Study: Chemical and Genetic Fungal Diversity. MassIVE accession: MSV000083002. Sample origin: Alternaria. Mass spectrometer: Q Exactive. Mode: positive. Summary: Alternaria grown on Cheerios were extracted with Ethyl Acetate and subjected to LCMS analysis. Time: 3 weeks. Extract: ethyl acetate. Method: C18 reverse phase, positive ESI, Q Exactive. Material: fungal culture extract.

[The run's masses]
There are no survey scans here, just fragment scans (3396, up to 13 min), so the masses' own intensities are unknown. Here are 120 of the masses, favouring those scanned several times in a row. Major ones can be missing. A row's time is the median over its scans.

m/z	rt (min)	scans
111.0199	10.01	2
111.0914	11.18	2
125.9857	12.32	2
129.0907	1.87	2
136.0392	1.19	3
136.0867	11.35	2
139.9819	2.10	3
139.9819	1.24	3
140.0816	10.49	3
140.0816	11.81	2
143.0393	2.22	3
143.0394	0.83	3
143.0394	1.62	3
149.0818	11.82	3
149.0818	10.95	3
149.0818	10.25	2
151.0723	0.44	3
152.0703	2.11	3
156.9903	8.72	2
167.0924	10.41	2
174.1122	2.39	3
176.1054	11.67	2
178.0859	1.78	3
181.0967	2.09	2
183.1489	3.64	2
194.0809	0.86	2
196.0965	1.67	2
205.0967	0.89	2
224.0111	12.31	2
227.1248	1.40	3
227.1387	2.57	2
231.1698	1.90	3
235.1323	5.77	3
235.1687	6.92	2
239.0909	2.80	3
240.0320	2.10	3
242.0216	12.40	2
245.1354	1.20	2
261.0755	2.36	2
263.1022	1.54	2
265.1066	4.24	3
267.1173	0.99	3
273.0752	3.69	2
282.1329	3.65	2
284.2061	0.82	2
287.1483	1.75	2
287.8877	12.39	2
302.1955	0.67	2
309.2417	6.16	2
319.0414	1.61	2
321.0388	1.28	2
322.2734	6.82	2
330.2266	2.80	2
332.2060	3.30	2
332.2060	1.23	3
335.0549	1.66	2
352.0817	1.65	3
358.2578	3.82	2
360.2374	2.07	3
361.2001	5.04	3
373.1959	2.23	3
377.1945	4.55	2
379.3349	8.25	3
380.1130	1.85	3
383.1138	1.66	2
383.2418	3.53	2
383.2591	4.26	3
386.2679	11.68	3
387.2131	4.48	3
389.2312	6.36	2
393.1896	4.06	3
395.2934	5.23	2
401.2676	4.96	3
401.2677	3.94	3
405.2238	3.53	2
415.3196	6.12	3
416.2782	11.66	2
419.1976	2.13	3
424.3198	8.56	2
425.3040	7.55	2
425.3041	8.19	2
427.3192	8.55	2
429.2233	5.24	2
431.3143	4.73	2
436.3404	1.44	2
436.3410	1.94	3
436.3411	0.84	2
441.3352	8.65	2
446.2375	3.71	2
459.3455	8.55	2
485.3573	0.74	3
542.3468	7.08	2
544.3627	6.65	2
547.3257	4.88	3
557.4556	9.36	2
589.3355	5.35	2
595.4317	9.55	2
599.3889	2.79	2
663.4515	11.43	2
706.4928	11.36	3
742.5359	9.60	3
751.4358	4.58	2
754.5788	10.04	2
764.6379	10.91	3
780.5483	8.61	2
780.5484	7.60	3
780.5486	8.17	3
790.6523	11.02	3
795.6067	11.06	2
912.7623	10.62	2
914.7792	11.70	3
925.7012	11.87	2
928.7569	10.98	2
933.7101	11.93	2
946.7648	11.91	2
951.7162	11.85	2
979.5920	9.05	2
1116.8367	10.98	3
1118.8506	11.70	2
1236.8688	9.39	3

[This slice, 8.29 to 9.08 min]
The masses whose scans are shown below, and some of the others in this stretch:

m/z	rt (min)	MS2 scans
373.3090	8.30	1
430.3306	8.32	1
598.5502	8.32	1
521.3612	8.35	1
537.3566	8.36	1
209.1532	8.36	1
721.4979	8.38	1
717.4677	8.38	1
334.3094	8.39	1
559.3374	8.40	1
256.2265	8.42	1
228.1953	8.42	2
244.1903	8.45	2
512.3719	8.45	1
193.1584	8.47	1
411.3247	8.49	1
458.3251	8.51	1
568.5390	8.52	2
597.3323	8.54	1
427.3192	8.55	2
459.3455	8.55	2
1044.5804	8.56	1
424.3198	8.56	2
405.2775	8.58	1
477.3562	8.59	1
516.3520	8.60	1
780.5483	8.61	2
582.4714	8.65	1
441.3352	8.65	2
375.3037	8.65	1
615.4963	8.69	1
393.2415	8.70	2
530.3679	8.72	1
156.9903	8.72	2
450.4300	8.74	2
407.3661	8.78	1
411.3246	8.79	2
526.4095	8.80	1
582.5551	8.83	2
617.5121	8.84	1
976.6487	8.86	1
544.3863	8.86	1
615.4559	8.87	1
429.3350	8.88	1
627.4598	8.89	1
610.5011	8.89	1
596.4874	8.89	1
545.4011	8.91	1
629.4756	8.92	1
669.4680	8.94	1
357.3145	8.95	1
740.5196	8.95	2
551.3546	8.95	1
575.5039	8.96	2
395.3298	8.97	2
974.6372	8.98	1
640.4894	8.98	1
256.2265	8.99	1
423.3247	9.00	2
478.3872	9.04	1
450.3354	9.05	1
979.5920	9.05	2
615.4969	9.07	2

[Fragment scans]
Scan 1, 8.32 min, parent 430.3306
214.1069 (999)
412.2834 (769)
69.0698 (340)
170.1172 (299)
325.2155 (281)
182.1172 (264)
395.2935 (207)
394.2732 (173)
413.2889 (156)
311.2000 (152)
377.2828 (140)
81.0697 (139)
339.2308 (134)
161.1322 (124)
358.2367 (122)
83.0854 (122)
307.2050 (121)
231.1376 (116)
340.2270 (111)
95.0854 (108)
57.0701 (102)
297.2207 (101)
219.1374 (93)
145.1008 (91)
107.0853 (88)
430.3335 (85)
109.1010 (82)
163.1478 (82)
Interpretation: Precursor loses H2O + NH3 to 395.2935. Fragment formulas: 170.1172 C9H16NO2+, 69.0698 C5H9+. Best ion formula, uncertain: C27H44NO3+. Some main peaks are unassigned, so the spectrum may be mixed.

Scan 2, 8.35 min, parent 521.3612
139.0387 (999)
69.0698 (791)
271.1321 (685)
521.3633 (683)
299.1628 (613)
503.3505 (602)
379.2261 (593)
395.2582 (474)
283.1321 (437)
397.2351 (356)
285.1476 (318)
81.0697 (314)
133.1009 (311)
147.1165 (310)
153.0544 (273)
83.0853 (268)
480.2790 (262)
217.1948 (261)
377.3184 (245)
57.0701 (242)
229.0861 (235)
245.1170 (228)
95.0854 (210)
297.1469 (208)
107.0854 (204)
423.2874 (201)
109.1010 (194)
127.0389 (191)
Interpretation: Precursor loses H2O to 503.3505. Assigned product ions: 503.3505 C34H47O3+, 379.2261 C25H31O3+, 299.1628 C19H23O3+, 271.1321 C17H19O3+, 139.0387 C7H7O3+, 69.0698 C5H9+. Best ion formula, uncertain: C34H49O4+.

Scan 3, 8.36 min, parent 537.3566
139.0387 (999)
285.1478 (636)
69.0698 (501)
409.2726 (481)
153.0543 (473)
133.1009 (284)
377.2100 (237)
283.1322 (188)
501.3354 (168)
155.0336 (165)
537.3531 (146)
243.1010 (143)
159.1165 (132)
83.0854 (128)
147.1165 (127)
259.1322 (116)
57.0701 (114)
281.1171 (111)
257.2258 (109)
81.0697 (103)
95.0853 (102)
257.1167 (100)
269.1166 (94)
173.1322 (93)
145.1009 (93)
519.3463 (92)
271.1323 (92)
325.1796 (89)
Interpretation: Fragment formulas: 285.1478 C18H21O3+, 139.0387 C7H7O3+. Best ion formula, uncertain: C34H49O5+.

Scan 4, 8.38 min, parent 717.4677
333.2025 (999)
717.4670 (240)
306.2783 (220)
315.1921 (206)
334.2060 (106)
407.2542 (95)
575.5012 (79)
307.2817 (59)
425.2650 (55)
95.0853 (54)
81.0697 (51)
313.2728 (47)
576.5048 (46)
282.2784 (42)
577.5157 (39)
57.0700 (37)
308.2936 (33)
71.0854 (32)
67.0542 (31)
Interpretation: Low-mass fragments fit 95.0853 C7H11+, 81.0697 C6H9+. No formula scored well. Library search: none.

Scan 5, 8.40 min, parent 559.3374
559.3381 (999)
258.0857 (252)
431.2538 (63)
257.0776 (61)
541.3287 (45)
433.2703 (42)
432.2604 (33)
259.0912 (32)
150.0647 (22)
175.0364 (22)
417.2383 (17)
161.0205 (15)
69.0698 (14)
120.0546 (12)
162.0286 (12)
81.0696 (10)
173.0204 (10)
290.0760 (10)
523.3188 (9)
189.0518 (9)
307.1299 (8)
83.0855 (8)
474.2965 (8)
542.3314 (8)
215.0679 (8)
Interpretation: Ion C34H48NaO5+, likely [M+Na]+ of C34H48O5; structure open. Another ion of the same compound would help confirm this.

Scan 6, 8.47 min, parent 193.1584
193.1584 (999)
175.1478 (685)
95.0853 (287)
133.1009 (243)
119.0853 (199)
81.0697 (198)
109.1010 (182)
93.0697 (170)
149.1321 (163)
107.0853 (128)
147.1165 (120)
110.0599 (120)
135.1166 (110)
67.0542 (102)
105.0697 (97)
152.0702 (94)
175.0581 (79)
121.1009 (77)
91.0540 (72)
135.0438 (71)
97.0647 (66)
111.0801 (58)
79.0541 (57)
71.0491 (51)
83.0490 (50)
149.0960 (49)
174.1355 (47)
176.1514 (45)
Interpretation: Assigned product ions: 175.1478 C13H19+, 95.0853 C7H11+. Level 3: related to the [M+H-2H2O]+ ion of 12-Hydroxy lauric acid, O=C(O)CCCCCCCCCCCO, with +C (+12.0000 Da). Ion formula C13H21O+. Treat the relationship as a lead only.

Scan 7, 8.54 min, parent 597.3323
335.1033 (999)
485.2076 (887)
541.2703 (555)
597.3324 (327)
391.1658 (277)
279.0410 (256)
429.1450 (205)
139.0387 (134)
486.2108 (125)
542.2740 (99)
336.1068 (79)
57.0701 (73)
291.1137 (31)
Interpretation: Precursor loses C4H8 to 541.2703. Tentative formulas, best first: C35H50O6P+, score 0.65; C27H54N2O8PS+, score 0.09. If right, neutral C35H49O6P, [M+H]+. If C35H50O6P+: fragments: 541.2703 C31H42O6P+, 485.2076 C27H34O6P+, 335.1033 C17H20O5P+. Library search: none.

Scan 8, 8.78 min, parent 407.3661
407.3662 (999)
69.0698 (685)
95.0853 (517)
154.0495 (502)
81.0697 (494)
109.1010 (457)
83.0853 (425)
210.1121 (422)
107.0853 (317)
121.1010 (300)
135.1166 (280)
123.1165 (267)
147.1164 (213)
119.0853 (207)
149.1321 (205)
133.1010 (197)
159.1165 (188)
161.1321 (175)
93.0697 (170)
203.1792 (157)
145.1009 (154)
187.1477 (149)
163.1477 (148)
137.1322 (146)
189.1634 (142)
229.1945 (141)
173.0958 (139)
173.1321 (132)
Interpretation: Fragments: 95.0853 C7H11+, 69.0698 C5H9+. Composition C30H47+; not identified further.

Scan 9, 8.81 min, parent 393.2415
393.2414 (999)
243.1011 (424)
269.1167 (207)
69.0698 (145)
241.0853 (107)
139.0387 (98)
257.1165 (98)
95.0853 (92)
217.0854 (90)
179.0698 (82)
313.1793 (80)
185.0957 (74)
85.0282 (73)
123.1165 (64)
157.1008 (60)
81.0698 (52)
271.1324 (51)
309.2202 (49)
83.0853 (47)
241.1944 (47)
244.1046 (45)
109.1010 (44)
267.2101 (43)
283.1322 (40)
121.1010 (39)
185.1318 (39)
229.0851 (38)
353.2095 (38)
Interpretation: Best ion formula, uncertain: C26H33O3+.
Candidates for C26H32O3 [M+H]+, with the chance of each: C=CC1(C)CC(CC=C(C)CCC=C(C)C)Oc2c1c(=O)oc1cccc(C)c21 (0.14); not listed (0.86)

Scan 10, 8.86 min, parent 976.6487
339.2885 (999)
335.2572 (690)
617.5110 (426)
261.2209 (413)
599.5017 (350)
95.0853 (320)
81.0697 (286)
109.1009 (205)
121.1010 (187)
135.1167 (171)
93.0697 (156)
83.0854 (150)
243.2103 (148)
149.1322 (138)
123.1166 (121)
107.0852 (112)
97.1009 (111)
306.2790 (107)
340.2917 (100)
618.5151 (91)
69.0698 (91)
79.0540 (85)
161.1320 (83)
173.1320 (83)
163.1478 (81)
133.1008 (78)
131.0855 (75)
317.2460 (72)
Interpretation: Low-mass fragments fit 135.1167 C10H15+, 109.1009 C8H13+, 95.0853 C7H11+, 93.0697 C7H9+, 81.0697 C6H9+. No formula scored well. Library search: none.

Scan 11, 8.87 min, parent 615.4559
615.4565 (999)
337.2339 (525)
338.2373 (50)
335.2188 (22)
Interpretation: Best ion formula, uncertain: C36H64NaO6+. This scan alone may not settle the call.

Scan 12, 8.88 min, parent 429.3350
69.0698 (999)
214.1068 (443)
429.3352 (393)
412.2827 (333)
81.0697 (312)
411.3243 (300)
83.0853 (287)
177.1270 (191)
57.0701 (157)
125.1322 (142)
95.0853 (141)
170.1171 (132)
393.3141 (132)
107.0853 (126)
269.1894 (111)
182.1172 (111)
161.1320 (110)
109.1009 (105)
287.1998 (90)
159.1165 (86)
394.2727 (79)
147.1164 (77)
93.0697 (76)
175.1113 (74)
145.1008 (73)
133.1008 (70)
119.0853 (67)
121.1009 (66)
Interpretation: Precursor loses H2O to 411.3243, 2 H2O to 393.3141. Assigned product ions: 411.3243 C28H43O2+, 81.0697 C6H9+, 69.0698 C5H9+. Ion C28H45O3+, likely [M+H]+ of C28H44O3; structure open.
Candidates for C28H44O3 [M+H]+, with the chance of each: Ergosterol peroxide, CC(C)C(C)C=CC(C)C1CCC2C1(C)CCC1C23C=CC2(CC(O)CCC12C)OO3 (0.09); 3beta,5alpha-dihydroxyergosta-7,22-dien-6-one, CC(C)C(C)C=CC(C)C1CCC2C3=CC(=O)C4(O)CC(O)CCC4(C)C3CCC21C (0.06); not listed (0.85)

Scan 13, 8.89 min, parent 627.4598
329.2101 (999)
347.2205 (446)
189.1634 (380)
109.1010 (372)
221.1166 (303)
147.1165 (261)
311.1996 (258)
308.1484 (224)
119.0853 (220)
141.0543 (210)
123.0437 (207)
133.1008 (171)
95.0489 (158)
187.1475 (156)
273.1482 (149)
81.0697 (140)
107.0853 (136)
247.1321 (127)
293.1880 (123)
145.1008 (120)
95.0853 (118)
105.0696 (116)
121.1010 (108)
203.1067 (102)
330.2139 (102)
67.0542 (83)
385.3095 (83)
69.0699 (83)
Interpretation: Fragments: 347.2205 C21H31O4+, 329.2101 C21H29O3+, 189.1634 C14H21+. Best ion formula, uncertain: C39H63O6+.

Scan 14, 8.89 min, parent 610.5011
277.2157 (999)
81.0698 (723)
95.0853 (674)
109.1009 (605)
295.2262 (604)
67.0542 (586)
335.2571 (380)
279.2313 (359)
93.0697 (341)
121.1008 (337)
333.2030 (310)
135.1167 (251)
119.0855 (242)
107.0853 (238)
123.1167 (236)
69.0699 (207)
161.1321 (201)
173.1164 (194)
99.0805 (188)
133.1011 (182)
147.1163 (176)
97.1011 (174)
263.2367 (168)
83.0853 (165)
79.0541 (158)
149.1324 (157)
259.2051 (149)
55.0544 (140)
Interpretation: Best ion formula, uncertain: C36H68NO6+. This spectrum alone may not be enough to confirm it.

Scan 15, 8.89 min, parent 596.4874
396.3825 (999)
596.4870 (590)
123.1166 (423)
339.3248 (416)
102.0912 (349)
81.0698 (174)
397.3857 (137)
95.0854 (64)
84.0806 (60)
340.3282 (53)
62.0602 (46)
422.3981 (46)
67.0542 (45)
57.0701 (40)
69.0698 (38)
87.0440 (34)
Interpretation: Assigned ions: 396.3825 C25H50NO2+, 123.1166 C9H15+. Ion C35H66NO6+, likely [M+H]+ of C35H65NO6; structure open. Likely class: Fatty Acyls.
Candidates for C35H65NO6 [M+H]+, with the chance of each: CCCCCCCCCCCCCCCCCCCC(=O)OCCN1C(C)(C)CC(OC(=O)CCC(=O)O)CC1(C)C (in silico) (0.15); not listed (0.85)

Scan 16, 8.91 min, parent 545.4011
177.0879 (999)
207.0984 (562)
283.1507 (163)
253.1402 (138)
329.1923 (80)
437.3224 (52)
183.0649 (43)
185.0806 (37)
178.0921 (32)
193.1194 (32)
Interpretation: Tentative formulas, best first: C28H58NaO8+, score 0.19. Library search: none.

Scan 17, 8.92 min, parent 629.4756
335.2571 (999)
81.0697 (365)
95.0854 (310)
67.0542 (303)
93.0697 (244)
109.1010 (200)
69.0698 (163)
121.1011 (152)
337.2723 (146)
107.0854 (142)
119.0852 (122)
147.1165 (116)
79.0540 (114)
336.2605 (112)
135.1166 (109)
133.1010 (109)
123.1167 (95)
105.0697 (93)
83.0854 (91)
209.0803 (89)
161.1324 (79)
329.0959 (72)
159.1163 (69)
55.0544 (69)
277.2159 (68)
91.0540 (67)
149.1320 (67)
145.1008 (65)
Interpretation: Peaks explained: 335.2571 C21H35O3+, 109.1010 C8H13+, 95.0854 C7H11+, 93.0697 C7H9+, 81.0697 C6H9+, 67.0542 C5H7+. Best ion formula, uncertain: C39H65O6+.

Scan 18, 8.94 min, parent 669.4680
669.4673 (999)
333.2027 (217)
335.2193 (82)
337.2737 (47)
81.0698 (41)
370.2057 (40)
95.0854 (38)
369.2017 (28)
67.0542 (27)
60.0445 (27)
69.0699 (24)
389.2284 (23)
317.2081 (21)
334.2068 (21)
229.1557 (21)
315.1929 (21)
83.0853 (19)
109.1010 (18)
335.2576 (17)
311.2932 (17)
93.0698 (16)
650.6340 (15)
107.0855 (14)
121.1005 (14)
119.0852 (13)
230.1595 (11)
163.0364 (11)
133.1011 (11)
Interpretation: Best ion formula, uncertain: C39H66NaO7+.

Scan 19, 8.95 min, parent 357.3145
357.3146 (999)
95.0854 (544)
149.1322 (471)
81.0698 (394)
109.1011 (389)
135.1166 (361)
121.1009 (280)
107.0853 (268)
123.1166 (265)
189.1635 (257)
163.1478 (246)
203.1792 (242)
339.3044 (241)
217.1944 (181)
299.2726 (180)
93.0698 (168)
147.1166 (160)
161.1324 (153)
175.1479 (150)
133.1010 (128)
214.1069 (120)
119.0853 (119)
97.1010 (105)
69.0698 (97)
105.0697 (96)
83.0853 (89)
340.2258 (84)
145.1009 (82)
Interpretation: Precursor loses H2O to 339.3044. Low-mass fragments fit 149.1322 C11H17+, 135.1166 C10H15+, 109.1011 C8H13+, 95.0854 C7H11+, 81.0698 C6H9+. No formula scored well. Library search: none.

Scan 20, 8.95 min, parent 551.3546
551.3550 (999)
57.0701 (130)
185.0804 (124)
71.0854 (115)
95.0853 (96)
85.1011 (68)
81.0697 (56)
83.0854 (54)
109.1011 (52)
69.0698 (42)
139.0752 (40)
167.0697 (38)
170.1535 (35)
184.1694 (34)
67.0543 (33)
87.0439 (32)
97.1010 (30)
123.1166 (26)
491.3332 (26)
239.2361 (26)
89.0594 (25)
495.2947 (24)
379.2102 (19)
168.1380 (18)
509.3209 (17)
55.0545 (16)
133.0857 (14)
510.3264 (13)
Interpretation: Precursor loses C2H4O2 to 491.3332. Ion C29H52NaO8+, likely [M+Na]+ of C29H52O8; structure open. This scan alone may not settle the call.
Candidates for C29H52O8 [M+Na]+, with the chance of each: CCCCCCC(C)(C)c1ccc(OCCOCCOCCOCCOCCOCCOCCO)cc1 (0.13); not listed (0.87)

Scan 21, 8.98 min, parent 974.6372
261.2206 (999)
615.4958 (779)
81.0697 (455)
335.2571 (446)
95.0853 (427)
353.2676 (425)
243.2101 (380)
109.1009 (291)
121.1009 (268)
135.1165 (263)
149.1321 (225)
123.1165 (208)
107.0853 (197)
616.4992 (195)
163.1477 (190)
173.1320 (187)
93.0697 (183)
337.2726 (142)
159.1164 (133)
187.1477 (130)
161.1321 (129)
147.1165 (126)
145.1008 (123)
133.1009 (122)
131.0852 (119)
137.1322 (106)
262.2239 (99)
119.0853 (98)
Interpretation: Low-mass fragments fit 149.1321 C11H17+, 135.1165 C10H15+, 109.1009 C8H13+, 95.0853 C7H11+, 81.0697 C6H9+. No formula scored well. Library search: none.

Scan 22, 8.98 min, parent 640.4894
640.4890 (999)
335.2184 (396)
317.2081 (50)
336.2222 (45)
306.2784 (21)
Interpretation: Assigned product ions: 335.2184 C18H32NaO4+, 317.2081 C18H30NaO3+. Best ion formula, uncertain: C38H67NNaO5+.

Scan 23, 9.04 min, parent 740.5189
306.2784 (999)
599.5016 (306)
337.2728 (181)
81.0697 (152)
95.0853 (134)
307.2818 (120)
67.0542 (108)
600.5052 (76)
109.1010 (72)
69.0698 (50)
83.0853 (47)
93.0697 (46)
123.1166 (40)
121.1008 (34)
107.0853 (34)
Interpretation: Lipid PE 34:1 (C39H76NO8P, [M+Na]+); chains and positions are not fixed. Another ion of the same compound would help confirm this.

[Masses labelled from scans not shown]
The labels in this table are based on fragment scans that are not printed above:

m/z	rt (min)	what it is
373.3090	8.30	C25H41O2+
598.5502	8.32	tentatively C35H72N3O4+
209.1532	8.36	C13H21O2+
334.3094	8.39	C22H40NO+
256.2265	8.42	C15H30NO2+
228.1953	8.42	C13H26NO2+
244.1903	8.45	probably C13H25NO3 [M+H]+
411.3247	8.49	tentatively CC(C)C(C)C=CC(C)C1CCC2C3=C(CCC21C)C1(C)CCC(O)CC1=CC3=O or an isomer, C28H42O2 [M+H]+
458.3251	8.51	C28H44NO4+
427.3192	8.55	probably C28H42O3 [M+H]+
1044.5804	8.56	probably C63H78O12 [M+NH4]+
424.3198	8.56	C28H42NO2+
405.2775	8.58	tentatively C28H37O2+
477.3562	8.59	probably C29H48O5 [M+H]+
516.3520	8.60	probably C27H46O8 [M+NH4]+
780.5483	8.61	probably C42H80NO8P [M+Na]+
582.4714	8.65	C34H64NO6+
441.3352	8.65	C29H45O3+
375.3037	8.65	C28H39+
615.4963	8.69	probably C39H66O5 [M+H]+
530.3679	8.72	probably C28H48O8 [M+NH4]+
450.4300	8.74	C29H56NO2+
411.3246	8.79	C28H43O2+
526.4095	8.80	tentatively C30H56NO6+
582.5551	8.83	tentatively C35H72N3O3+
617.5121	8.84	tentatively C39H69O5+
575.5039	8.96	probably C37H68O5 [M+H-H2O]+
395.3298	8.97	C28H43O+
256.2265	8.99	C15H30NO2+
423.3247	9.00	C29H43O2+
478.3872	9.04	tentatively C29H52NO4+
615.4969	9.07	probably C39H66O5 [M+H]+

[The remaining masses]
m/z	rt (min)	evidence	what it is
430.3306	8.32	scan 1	tentatively C27H44NO3+ (the spectrum may be mixed)
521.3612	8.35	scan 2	tentatively C34H49O4+
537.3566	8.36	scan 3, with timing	probably [M+H]+ of the molecule that gives 559.3374 (C34H48O5)
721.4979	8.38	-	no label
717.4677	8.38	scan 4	no label
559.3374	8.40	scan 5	probably C34H48O5 [M+Na]+
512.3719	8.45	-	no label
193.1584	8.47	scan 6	C13H21O+
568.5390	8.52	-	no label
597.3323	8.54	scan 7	no label
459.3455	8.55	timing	probably [M+H-H2O]+ of the molecule that gives 477.3562 (C29H48O5)
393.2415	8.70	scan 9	tentatively C26H33O3+
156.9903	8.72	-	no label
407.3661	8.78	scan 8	C30H47+
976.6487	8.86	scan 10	no label
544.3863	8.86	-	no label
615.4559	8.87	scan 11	tentatively C36H64NaO6+
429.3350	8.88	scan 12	probably C28H44O3 [M+H]+
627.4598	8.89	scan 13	tentatively C39H63O6+
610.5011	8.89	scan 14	tentatively C36H68NO6+
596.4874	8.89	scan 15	probably C35H65NO6 [M+H]+
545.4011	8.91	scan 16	no label
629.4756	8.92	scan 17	tentatively C39H65O6+
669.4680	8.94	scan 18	tentatively C39H66NaO7+
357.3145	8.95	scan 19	no label
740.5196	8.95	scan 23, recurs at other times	likely PE 34:1, C39H76NO8P [M+Na]+ (perhaps background, or a peak's tail)
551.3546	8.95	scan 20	probably C29H52O8 [M+Na]+
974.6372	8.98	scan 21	no label
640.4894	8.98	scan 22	tentatively C38H67NNaO5+
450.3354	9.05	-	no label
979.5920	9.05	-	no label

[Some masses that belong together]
- At 8.40 min, 2 masses probably come from one molecule, C34H48O5: 559.3374 [M+Na]+ and 537.3566 [M+H]+.
- At 8.59 min, 2 masses probably come from one molecule, C29H48O5: 477.3562 [M+H]+ and 459.3455 [M+H-H2O]+.